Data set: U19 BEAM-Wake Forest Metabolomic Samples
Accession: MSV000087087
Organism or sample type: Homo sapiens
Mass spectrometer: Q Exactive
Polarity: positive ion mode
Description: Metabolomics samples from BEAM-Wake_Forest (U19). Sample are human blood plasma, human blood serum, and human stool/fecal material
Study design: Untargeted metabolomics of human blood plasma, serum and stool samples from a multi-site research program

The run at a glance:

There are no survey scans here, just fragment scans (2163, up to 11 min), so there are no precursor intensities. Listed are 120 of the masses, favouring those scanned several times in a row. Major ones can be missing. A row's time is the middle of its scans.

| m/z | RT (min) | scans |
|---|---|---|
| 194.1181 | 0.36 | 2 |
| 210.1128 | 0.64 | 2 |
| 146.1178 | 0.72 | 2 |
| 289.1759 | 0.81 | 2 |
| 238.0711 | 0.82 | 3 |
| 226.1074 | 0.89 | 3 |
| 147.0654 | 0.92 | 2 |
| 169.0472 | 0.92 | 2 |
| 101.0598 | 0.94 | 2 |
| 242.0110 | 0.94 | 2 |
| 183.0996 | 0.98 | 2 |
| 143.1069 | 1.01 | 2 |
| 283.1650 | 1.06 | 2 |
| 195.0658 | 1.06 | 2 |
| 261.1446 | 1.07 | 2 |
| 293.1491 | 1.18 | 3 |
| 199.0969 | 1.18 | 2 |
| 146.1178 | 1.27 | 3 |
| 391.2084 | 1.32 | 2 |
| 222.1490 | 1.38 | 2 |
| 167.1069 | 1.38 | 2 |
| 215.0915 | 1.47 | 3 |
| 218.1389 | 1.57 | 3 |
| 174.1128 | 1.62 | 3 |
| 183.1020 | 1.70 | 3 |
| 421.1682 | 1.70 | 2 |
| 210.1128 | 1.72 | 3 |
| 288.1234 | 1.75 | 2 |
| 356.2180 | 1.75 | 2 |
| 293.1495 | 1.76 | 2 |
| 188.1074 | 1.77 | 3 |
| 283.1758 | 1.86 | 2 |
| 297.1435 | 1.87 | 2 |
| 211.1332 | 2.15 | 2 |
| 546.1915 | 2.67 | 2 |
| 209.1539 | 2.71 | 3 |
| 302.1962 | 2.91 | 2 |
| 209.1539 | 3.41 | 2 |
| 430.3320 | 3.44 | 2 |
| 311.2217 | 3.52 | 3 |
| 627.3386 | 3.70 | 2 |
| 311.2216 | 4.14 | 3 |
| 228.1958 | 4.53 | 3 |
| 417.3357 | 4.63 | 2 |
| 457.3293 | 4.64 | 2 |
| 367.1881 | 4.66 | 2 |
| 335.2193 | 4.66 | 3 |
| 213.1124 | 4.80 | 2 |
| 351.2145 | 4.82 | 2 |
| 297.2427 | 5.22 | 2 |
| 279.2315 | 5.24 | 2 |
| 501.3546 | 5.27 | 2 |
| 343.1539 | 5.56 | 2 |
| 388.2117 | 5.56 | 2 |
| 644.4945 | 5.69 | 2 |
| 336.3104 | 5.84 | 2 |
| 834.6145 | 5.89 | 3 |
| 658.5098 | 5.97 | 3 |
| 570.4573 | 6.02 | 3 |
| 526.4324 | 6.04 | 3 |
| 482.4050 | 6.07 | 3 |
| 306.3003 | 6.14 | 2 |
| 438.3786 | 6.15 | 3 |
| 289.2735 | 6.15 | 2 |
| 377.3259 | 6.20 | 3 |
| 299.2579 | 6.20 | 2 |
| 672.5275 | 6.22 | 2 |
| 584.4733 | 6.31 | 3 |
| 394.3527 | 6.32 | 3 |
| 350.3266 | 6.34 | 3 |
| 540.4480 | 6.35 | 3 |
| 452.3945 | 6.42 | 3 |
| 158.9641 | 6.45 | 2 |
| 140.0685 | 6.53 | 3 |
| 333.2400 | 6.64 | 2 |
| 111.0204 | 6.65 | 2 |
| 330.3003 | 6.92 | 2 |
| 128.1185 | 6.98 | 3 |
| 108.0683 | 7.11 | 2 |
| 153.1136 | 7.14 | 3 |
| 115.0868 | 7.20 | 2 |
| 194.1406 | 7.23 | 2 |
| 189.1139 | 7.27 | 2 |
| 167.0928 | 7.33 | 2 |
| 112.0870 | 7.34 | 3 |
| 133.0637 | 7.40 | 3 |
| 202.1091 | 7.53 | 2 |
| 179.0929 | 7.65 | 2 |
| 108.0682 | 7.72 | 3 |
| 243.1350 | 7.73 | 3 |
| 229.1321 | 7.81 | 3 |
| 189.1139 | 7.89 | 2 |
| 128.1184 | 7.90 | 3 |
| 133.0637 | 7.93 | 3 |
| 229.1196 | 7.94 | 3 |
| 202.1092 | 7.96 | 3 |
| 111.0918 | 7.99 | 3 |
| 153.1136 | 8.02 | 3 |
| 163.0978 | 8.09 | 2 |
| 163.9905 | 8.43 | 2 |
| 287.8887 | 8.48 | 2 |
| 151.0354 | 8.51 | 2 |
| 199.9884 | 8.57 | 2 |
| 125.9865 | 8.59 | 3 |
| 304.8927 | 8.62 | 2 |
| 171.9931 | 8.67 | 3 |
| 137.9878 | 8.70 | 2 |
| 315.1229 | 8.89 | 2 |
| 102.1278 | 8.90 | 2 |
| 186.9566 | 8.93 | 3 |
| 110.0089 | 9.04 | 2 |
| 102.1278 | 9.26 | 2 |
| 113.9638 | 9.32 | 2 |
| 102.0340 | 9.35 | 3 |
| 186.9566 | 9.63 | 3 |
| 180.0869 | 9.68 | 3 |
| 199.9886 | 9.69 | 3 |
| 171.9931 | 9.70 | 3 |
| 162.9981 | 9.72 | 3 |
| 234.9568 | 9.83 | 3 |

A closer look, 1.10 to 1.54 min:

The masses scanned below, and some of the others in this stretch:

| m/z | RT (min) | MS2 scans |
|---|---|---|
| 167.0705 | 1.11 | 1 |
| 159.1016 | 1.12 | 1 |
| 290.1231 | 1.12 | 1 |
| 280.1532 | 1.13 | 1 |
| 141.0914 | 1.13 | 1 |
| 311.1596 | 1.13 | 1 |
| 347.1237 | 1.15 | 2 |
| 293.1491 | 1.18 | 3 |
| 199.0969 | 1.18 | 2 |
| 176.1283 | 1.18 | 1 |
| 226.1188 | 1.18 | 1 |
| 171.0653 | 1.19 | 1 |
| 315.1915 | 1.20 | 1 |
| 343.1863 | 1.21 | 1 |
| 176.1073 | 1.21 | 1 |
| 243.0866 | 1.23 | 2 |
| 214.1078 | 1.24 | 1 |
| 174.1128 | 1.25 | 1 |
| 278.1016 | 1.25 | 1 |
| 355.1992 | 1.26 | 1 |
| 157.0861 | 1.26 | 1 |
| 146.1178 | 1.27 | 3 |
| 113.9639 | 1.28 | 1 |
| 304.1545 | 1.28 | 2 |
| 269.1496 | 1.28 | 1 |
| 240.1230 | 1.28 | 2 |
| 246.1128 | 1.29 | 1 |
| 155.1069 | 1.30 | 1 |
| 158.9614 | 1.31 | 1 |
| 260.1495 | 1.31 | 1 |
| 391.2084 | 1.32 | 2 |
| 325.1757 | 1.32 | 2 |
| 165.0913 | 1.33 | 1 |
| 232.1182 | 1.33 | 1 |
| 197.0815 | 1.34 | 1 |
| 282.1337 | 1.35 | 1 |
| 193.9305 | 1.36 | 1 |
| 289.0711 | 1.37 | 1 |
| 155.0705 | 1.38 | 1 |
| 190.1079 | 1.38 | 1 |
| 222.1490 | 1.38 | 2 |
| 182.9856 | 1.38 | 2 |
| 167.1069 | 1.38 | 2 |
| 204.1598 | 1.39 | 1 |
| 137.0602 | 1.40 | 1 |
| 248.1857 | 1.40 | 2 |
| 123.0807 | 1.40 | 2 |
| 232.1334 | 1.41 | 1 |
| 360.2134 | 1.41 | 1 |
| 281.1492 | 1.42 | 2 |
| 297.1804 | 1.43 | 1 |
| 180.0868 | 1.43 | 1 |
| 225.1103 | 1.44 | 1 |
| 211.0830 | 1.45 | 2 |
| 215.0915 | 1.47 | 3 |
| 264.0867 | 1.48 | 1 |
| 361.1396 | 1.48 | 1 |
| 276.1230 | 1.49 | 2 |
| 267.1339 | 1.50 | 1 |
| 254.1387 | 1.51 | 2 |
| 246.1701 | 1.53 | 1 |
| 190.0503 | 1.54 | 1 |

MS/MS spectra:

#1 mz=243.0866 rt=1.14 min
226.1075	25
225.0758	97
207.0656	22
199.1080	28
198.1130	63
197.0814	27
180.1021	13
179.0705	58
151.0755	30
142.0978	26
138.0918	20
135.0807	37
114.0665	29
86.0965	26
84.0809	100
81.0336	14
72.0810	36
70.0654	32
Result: Losses from the precursor: H2O to 225.0758, 2 H2O to 207.0656, CH2O2 to 197.0814, CH2O2 + H2O to 179.0705. Fragments with one fitting formula: 138.0918 C8H12NO+, 135.0807 C9H11O+, 114.0665 C4H8N3O+, 84.0809 C5H10N+, 81.0336 C5H5O+, 72.0810 C4H10N+, 70.0654 C4H8N+. Formula: undetermined. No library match.

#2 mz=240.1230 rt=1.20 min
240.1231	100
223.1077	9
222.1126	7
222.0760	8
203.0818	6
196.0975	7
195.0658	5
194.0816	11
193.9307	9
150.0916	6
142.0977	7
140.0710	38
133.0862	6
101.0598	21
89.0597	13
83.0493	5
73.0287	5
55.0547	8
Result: Likely formula C12H17NO4 ([M+H]+, ion C12H18NO4+). (p = 0.72).
Peaks:
- 240.1231 precursor
- 222.1126 C12H16NO3+ (loss of H2O)
- 196.0975 C10H14NO3+ (loss of C2H4O)
- 195.0658 C10H11O4+ (loss of C2H7N)
- 194.0816 C10H12NO3+ (loss of C2H6O)
- 150.0916 C9H12NO+ (loss of C3H6O3)
- 140.0710 C7H10NO2+
- 133.0862 C6H13O3+
- 101.0598 C5H9O2+
- 89.0597 C4H9O2+
- 83.0493 C5H7O+
- 73.0287 C3H5O2+
- 55.0547 C4H7+

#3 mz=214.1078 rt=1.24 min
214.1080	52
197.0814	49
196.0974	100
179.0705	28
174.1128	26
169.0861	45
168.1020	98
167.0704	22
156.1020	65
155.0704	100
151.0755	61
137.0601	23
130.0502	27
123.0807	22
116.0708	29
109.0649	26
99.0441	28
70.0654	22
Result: Composition C10H16NO4+; not identified further. (p = 1.00).
Peaks:
- 214.1080 precursor
- 197.0814 C10H13O4+ (loss of NH3)
- 196.0974 C10H14NO3+ (loss of H2O)
- 179.0705 C10H11O3+ (loss of H2O + NH3)
- 169.0861 C9H13O3+ (loss of CH3NO)
- 168.1020 C9H14NO2+ (loss of CH2O2)
- 167.0704 C9H11O3+ (loss of CH5NO)
- 156.1020 C8H14NO2+ (loss of C2H2O2)
- 155.0704 C8H11O3+ (loss of C2H5NO)
- 151.0755 C9H11O2+ (loss of CH5NO2)
- 137.0601 C8H9O2+ (loss of C2H7NO2)
- 130.0502 C5H8NO3+ (loss of C5H8O)
- 123.0807 C8H11O+ (loss of C2H5NO3)
- 116.0708 C5H10NO2+ (loss of C5H6O2)
- 109.0649 C7H9O+
- 99.0441 C5H7O2+
- 70.0654 C4H8N+

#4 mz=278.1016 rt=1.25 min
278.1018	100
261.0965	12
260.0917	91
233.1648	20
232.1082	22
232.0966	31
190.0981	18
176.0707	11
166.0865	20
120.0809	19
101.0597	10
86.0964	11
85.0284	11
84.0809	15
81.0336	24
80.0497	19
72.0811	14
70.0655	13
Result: Best ion formula, uncertain: C14H16NO5+. (p = 0.57).
Peaks:
- 278.1018 precursor
- 260.0917 C14H14NO4+ (loss of H2O)
- 232.0966 C13H14NO3+ (loss of CH2O2)
- 190.0981 C12H14O2+•
- 176.0707 C10H10NO2+
- 166.0865 C9H12NO2+
- 120.0809 C8H10N+
- 101.0597 C5H9O2+
- 85.0284 C4H5O2+
- 84.0809 C5H10N+
- 81.0336 C5H5O+
- 80.0497 C5H6N+
- 72.0811 C4H10N+
- 70.0655 C4H8N+

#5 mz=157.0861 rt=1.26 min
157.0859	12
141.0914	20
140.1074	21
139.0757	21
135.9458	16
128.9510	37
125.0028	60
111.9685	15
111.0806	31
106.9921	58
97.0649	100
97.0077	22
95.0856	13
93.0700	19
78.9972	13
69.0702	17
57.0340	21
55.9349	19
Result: Likely formula C8H12O3 ([M+H]+, ion C8H13O3+). Some main peaks are unassigned, so the spectrum may be mixed.

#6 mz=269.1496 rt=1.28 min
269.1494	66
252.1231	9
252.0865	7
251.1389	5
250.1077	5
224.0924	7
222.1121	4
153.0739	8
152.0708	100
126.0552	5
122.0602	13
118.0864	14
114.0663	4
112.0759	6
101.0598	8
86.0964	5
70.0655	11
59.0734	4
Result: Likely formula C13H20N2O4 ([M+H]+, ion C13H21N2O4+). (p = 0.86).
Peaks:
- 269.1494 precursor
- 252.1231 C13H18NO4+ (loss of NH3)
- 251.1389 C13H19N2O3+ (loss of H2O)
- 224.0924 C11H14NO4+ (loss of C2H7N)
- 222.1121 C12H16NO3+ (loss of CH5NO)
- 152.0708 C8H10NO2+
- 126.0552 C6H8NO2+
- 122.0602 C7H8NO+
- 118.0864 C5H12NO2+
- 112.0759 C6H10NO+
- 101.0598 C5H9O2+
- 86.0964 C5H12N+
- 70.0655 C4H8N+

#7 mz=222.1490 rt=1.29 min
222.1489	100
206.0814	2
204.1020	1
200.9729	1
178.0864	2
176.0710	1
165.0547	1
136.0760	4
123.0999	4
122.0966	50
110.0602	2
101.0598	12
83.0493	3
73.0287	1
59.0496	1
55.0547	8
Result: Composition C13H20NO2+; not identified further. (p = 0.99).
Peaks:
- 222.1489 precursor
- 178.0864 C10H12NO2+ (loss of C3H8)
- 136.0760 C8H10NO+ (loss of C5H10O)
- 122.0966 C8H12N+
- 101.0598 C5H9O2+
- 83.0493 C5H7O+
- 55.0547 C4H7+

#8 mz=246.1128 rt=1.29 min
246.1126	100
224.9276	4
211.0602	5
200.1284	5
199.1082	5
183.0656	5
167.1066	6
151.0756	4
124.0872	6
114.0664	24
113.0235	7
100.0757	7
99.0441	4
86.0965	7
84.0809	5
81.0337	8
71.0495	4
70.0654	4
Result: Fragments with one fitting formula: 124.0872 C6H10N3+, 114.0664 C4H8N3O+, 113.0235 C5H5O3+, 100.0757 C5H10NO+, 99.0441 C5H7O2+, 84.0809 C5H10N+, 81.0337 C5H5O+, 71.0495 C4H7O+, 70.0654 C4H8N+. Formula: undetermined. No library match.

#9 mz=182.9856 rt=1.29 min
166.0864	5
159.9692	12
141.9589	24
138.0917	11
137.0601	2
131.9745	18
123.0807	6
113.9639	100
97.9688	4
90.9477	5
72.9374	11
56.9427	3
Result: Likely inorganic or metal-containing ion. (p = 0.80)

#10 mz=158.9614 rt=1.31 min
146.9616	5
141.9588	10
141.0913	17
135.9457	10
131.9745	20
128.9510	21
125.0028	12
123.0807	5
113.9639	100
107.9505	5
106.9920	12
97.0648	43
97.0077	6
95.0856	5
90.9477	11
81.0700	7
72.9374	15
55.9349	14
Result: Likely salt cluster ion. (p = 0.80)

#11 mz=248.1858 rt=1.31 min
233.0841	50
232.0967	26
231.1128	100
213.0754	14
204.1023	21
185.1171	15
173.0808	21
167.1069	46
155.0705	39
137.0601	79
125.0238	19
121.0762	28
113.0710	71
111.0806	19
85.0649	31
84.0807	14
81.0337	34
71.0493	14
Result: Best ion formula, uncertain: C12H26NO4+. This scan alone may not settle the call. Some main peaks are unassigned, so the spectrum may be mixed.

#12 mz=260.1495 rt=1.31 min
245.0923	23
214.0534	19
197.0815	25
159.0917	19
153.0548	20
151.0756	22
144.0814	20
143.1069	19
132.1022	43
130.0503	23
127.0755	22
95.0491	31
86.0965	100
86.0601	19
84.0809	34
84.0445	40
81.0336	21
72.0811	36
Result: Likely formula C12H21NO5 ([M+H]+, ion C12H22NO5+). (p = 0.92). Class: Carboxylic acids and derivatives.
Peaks:
- 197.0815 C10H13O4+
- 151.0756 C9H11O2+
- 144.0814 C10H10N+
- 143.1069 C8H15O2+
- 132.1022 C6H14NO2+
- 130.0503 C5H8NO3+
- 127.0755 C7H11O2+
- 95.0491 C6H7O+
- 86.0965 C5H12N+
- 86.0601 C4H8NO+
- 84.0809 C5H10N+
- 84.0445 C4H6NO+
- 81.0336 C5H5O+
- 72.0811 C4H10N+

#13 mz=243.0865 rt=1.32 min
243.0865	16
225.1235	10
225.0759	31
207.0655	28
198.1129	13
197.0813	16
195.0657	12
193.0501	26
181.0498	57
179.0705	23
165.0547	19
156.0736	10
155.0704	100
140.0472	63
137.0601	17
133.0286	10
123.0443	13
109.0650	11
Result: Likely formula C11H14O6 ([M+H]+, ion C11H15O6+). (p = 0.96).
Chance of each structure for C11H14O6 [M+H]+:
- 2,3-dihydroxy-1-(4-hydroxy-3,5-dimethoxyphenyl)propan-1-one, COc1cc(C(=O)C(O)CO)cc(OC)c1O 48%
- methyl 2-hydroxy-2-(4-hydroxy-3,5-dimethoxyphenyl)acetate, COC(=O)C(O)c1cc(OC)c(O)c(OC)c1 4%
- not listed 48%
Peaks:
- 243.0865 precursor
- 225.0759 C11H13O5+ (loss of H2O)
- 207.0655 C11H11O4+ (loss of 2 H2O)
- 197.0813 C10H13O4+ (loss of CH2O2)
- 195.0657 C10H11O4+ (loss of CH4O2)
- 193.0501 C10H9O4+
- 181.0498 C9H9O4+ (loss of C2H6O2)
- 179.0705 C10H11O3+ (loss of CH2O2 + H2O)
- 165.0547 C9H9O3+ (loss of C2H6O3)
- 155.0704 C8H11O3+ (loss of C3H4O3)
- 140.0472 C7H8O3+•
- 137.0601 C8H9O2+
- 133.0286 C8H5O2+
- 123.0443 C7H7O2+
- 109.0650 C7H9O+

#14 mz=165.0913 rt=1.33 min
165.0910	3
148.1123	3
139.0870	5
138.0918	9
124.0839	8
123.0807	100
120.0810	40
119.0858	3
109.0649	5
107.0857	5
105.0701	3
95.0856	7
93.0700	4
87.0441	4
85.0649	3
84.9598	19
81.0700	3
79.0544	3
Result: Losses from the precursor: C2H2O to 123.0807. Fragments with one fitting formula: 123.0807 C8H11O+, 120.0810 C8H10N+, 95.0856 C7H11+. Formula: undetermined. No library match.

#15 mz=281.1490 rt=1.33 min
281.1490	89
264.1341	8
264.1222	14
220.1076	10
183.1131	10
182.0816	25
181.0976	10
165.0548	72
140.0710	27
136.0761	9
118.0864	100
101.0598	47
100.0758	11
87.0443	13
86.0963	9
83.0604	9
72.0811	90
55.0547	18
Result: Likely formula C14H20N2O4 ([M+H]+, ion C14H21N2O4+). (p = 0.96). Class: Carboxylic acids and derivatives.
Chance of each structure for C14H20N2O4 [M+H]+:
- Val-Tyr, CC(C)C(N)C(=O)NC(Cc1ccc(O)cc1)C(=O)O 10%
- not listed 90%
Peaks:
- 281.1490 precursor
- 183.1131 C9H15N2O2+ (loss of C5H6O2)
- 182.0816 C9H12NO3+ (loss of C5H9NO)
- 181.0976 C9H13N2O2+
- 165.0548 C9H9O3+
- 140.0710 C7H10NO2+
- 136.0761 C8H10NO+
- 118.0864 C5H12NO2+
- 101.0598 C5H9O2+
- 100.0758 C5H10NO+
- 87.0443 C4H7O2+
- 86.0963 C5H12N+
- 83.0604 C4H7N2+
- 72.0811 C4H10N+
- 55.0547 C4H7+

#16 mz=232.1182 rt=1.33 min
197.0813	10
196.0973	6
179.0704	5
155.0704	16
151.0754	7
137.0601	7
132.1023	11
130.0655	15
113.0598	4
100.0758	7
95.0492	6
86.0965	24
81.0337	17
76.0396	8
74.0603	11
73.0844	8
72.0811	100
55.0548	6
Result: Composition C10H18NO5+; not identified further. (p = 0.99).
Peaks:
- 197.0813 C10H13O4+ (loss of H2O + NH3)
- 196.0973 C10H14NO3+ (loss of 2 H2O)
- 179.0704 C10H11O3+ (loss of 2 H2O + NH3)
- 155.0704 C8H11O3+ (loss of C2H7NO2)
- 151.0754 C9H11O2+
- 137.0601 C8H9O2+
- 132.1023 C6H14NO2+
- 130.0655 C9H8N+
- 113.0598 C6H9O2+
- 100.0758 C5H10NO+
- 95.0492 C6H7O+
- 86.0965 C5H12N+
- 81.0337 C5H5O+
- 76.0396 C2H6NO2+
- 74.0603 C3H8NO+
- 72.0811 C4H10N+
- 55.0548 C4H7+

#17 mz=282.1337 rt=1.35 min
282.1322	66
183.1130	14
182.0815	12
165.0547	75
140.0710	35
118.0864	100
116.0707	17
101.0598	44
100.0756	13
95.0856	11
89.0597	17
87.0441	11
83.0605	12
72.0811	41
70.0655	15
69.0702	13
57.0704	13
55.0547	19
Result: Likely formula C14H19NO5 ([M+H]+, ion C14H20NO5+). (p = 0.71).
Peaks:
- 282.1322 precursor
- 182.0815 C9H12NO3+
- 165.0547 C9H9O3+
- 140.0710 C7H10NO2+
- 118.0864 C5H12NO2+
- 116.0707 C5H10NO2+
- 101.0598 C5H9O2+
- 100.0756 C5H10NO+
- 95.0856 C7H11+
- 89.0597 C4H9O2+
- 87.0441 C4H7O2+
- 72.0811 C4H10N+
- 70.0655 C4H8N+
- 69.0702 C5H9+
- 57.0704 C4H9+
- 55.0547 C4H7+

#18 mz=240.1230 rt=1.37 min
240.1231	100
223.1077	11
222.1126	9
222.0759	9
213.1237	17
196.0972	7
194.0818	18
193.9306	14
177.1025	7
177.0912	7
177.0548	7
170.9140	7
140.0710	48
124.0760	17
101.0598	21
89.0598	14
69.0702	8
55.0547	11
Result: Composition C12H18NO4+; not identified further. (p = 0.99).
Peaks:
- 240.1231 precursor
- 222.1126 C12H16NO3+ (loss of H2O)
- 196.0972 C10H14NO3+ (loss of C2H4O)
- 194.0818 C10H12NO3+ (loss of C2H6O)
- 177.0912 C11H13O2+ (loss of CH5NO2)
- 177.0548 C10H9O3+
- 140.0710 C7H10NO2+
- 124.0760 C7H10NO+
- 101.0598 C5H9O2+
- 89.0598 C4H9O2+
- 69.0702 C5H9+
- 55.0547 C4H7+

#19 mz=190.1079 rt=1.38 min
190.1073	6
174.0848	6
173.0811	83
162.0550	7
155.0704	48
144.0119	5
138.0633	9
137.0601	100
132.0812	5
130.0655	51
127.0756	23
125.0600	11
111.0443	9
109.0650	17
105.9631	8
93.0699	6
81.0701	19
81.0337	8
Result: Likely formula C8H12O4 ([M+NH4]+, ion C8H16NO4+). (p = 0.93).
Peaks:
- 190.1073 precursor
- 173.0811 C8H13O4+ (loss of NH3)
- 155.0704 C8H11O3+ (loss of H2O + NH3)
- 137.0601 C8H9O2+ (loss of 2 H2O + NH3)
- 127.0756 C7H11O2+ (loss of CH5NO2)
- 125.0600 C7H9O2+
- 111.0443 C6H7O2+
- 109.0650 C7H9O+
- 93.0699 C7H9+
- 81.0701 C6H9+
- 81.0337 C5H5O+

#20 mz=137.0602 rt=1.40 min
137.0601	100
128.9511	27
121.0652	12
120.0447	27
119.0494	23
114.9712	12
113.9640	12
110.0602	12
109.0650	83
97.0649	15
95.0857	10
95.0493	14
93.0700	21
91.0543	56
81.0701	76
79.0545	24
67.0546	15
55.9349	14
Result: Composition C8H9O2+; not identified further. (p = 1.00).
Peaks:
- 137.0601 precursor
- 119.0494 C8H7O+ (loss of H2O)
- 109.0650 C7H9O+ (loss of CO)
- 95.0493 C6H7O+ (loss of C2H2O)
- 93.0700 C7H9+ (loss of CO2)
- 91.0543 C7H7+ (loss of CH2O2)
- 81.0701 C6H9+ (loss of C2O2)
- 79.0545 C6H7+ (loss of C2H2O2)
- 67.0546 C5H7+ (loss of C3H2O2)

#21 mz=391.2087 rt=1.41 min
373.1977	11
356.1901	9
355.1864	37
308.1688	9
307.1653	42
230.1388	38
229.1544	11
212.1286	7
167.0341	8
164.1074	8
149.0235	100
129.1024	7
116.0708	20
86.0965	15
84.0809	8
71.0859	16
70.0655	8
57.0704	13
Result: Likely formula C17H30N2O8 ([M+H]+, ion C17H31N2O8+). (p = 0.85). Class: Carboxylic acids and derivatives. This scan alone may not settle the call.
Chance of each structure for C17H30N2O8 [M+H]+:
- CC(C)CC(NCC(=O)C(O)C(O)C(O)CO)C(=O)N1CCCC1C(=O)O (in silico) 12%
- not listed 88%
Peaks:
- 373.1977 C17H29N2O7+ (loss of H2O)
- 355.1864 C17H27N2O6+ (loss of 2 H2O)
- 307.1653 C16H23N2O4+
- 230.1388 C11H20NO4+
- 229.1544 C11H21N2O3+
- 212.1286 C11H18NO3+
- 167.0341 C8H7O4+
- 164.1074 C10H14NO+
- 149.0235 C8H5O3+
- 129.1024 C6H13N2O+
- 116.0708 C5H10NO2+
- 86.0965 C5H12N+
- 84.0809 C5H10N+
- 71.0859 C5H11+
- 70.0655 C4H8N+
- 57.0704 C4H9+

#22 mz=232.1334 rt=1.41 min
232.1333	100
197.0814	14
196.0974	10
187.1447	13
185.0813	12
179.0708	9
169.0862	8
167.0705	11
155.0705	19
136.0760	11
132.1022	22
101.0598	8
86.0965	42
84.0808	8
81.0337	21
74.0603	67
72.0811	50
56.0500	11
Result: Composition C14H18NO2+; not identified further. (p = 0.97).
Peaks:
- 232.1333 precursor
- 136.0760 C8H10NO+ (loss of C6H8O)
- 132.1022 C6H14NO2+
- 101.0598 C5H9O2+
- 86.0965 C5H12N+
- 84.0808 C5H10N+
- 81.0337 C5H5O+
- 74.0603 C3H8NO+
- 72.0811 C4H10N+
- 56.0500 C3H6N+

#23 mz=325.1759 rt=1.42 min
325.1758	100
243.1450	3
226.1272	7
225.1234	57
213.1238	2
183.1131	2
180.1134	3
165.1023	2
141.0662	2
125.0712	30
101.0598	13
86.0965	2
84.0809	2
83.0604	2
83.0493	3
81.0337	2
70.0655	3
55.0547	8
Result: Likely formula C16H24N2O5 ([M+H]+, ion C16H25N2O5+). This scan alone may not settle the call. (p = 0.71).
Peaks:
- 325.1758 precursor
- 225.1234 C11H17N2O3+
- 125.0712 C6H9N2O+
- 101.0598 C5H9O2+
- 83.0493 C5H7O+
- 81.0337 C5H5O+
- 70.0655 C4H8N+
- 55.0547 C4H7+

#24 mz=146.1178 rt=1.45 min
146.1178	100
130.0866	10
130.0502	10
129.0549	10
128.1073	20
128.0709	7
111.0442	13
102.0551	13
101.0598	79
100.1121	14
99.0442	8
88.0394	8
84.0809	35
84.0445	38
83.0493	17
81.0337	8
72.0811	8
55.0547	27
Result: Composition C7H16NO2+; not identified further. (p = 1.00).
Peaks:
- 146.1178 precursor
- 130.0866 C6H12NO2+ (loss of CH4)
- 128.1073 C7H14NO+ (loss of H2O)
- 102.0551 C4H8NO2+ (loss of C3H8)
- 101.0598 C5H9O2+ (loss of C2H7N)
- 100.1121 C6H14N+ (loss of CH2O2)
- 88.0394 C3H6NO2+ (loss of C4H10)
- 84.0809 C5H10N+ (loss of C2H6O2)
- 84.0445 C4H6NO+
- 83.0493 C5H7O+
- 72.0811 C4H10N+ (loss of C3H6O2)
- 55.0547 C4H7+ (loss of C3H9NO2)

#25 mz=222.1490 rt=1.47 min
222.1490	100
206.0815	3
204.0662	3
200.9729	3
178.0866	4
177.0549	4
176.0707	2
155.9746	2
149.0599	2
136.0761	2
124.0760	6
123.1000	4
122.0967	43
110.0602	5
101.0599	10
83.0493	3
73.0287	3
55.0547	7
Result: Composition C13H20NO2+; not identified further. (p = 0.93).
Peaks:
- 222.1490 precursor
- 178.0866 C10H12NO2+ (loss of C3H8)
- 149.0599 C9H9O2+ (loss of C4H11N)
- 136.0761 C8H10NO+ (loss of C5H10O)
- 124.0760 C7H10NO+ (loss of C6H10O)
- 122.0967 C8H12N+
- 110.0602 C6H8NO+
- 101.0599 C5H9O2+
- 83.0493 C5H7O+
- 73.0287 C3H5O2+
- 55.0547 C4H7+

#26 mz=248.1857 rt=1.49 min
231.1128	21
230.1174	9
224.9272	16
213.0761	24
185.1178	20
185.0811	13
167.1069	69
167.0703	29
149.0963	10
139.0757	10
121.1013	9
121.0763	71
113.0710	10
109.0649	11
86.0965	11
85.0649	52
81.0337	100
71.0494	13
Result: Likely formula C12H22O4 ([M+NH4]+, ion C12H26NO4+). (p = 0.77).
Peaks:
- 185.1178 C10H17O3+
- 167.1069 C10H15O2+
- 149.0963 C10H13O+
- 121.1013 C9H13+
- 109.0649 C7H9O+
- 85.0649 C5H9O+
- 81.0337 C5H5O+
- 71.0494 C4H7O+

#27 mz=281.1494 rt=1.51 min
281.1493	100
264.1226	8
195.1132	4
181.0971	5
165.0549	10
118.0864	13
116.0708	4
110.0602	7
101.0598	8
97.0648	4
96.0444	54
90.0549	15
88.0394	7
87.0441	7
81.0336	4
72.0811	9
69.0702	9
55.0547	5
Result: Composition C14H21N2O4+; not identified further. (p = 0.99). Class: Carboxylic acids and derivatives.
Peaks:
- 281.1493 precursor
- 264.1226 C14H18NO4+ (loss of NH3)
- 195.1132 C10H15N2O2+ (loss of C4H6O2)
- 181.0971 C9H13N2O2+
- 165.0549 C9H9O3+
- 118.0864 C5H12NO2+
- 116.0708 C5H10NO2+
- 110.0602 C6H8NO+
- 101.0598 C5H9O2+
- 97.0648 C6H9O+
- 96.0444 C5H6NO+
- 90.0549 C3H8NO2+
- 88.0394 C3H6NO2+
- 87.0441 C4H7O2+
- 81.0336 C5H5O+
- 72.0811 C4H10N+
- 69.0702 C5H9+
- 55.0547 C4H7+

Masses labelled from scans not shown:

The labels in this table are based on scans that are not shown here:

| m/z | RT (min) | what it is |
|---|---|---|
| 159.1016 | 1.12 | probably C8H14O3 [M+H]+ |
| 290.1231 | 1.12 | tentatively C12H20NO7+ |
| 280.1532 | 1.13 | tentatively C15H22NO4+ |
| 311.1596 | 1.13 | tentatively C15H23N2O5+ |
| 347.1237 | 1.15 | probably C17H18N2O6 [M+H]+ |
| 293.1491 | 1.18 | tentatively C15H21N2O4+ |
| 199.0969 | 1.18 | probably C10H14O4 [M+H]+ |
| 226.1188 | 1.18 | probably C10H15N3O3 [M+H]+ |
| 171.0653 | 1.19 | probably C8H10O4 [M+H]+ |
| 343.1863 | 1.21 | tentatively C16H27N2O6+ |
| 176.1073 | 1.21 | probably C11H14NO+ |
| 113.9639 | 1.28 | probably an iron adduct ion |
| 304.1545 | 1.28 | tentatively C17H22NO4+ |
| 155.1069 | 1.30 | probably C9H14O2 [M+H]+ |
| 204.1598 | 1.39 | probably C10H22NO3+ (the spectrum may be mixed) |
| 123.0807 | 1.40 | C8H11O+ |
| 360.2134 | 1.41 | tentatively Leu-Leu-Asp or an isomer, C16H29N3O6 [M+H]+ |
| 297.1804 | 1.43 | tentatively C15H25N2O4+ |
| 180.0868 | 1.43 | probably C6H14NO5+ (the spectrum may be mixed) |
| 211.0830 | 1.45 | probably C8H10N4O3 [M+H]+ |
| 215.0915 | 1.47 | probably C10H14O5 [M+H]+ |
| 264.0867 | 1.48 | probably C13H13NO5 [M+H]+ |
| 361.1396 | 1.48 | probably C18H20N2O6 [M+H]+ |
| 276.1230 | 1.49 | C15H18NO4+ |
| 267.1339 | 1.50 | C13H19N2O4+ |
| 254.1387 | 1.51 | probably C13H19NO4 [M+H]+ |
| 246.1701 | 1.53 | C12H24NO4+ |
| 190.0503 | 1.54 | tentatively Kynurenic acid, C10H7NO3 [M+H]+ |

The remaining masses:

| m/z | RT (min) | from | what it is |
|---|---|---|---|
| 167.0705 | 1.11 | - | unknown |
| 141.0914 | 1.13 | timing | probably [M+H-H2O]+ of the molecule that gives 159.1016 (C8H14O3) |
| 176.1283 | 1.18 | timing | probably [M+NH4]+ of the molecule that gives 159.1016 (C8H14O3) |
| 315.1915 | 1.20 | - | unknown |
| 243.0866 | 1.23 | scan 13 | probably C11H14O6 [M+H]+ |
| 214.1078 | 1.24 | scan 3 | C10H16NO4+ |
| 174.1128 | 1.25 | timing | probably [M+NH4]+ of the molecule that gives 157.0861 (C8H12O3) |
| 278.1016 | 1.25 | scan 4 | tentatively C14H16NO5+ |
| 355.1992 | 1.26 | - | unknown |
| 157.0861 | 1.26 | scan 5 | probably C8H12O3 [M+H]+ (the spectrum may be mixed) |
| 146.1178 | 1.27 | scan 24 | C7H16NO2+ |
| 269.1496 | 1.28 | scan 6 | probably C13H20N2O4 [M+H]+ |
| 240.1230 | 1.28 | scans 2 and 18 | probably C12H17NO4 [M+H]+ |
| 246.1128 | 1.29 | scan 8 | unknown |
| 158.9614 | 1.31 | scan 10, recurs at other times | probably a salt cluster ion (perhaps background, or a peak's tail) |
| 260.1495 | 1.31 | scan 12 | probably C12H21NO5 [M+H]+ |
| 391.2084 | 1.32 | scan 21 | probably C17H30N2O8 [M+H]+ |
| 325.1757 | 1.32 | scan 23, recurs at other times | probably C16H24N2O5 [M+H]+ (perhaps background, or a peak's tail) |
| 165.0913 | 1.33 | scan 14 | unknown |
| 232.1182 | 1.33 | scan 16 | C10H18NO5+ |
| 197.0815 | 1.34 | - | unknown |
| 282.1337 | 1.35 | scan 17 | probably C14H19NO5 [M+H]+ |
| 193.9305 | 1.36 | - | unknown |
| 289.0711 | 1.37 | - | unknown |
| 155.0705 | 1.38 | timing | probably [M+H-H2O]+ of the molecule that gives 190.1079 (C8H12O4) |
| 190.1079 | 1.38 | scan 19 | probably C8H12O4 [M+NH4]+ |
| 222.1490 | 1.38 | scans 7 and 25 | C13H20NO2+ |
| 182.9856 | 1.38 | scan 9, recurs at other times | probably an inorganic or metal-containing ion (perhaps background, or a peak's tail) |
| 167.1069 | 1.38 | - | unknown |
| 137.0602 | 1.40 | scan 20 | C8H9O2+ |
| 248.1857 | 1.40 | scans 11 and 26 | probably C12H22O4 [M+NH4]+ |
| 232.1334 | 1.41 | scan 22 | C14H18NO2+ |
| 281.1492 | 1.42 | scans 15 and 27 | probably C14H20N2O4 [M+H]+ |
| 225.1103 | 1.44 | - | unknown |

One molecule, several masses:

- At 1.12 min, 3 masses probably come from one molecule, C8H14O3: 159.1016 [M+H]+, 176.1283 [M+NH4]+ and 141.0914 [M+H-H2O]+.
- At 1.26 min, 2 masses probably come from one molecule, C8H12O3: 157.0861 [M+H]+ and 174.1128 [M+NH4]+.
- At 1.38 min, 2 masses probably come from one molecule, C8H12O4: 190.1079 [M+NH4]+ and 155.0705 [M+H-H2O]+.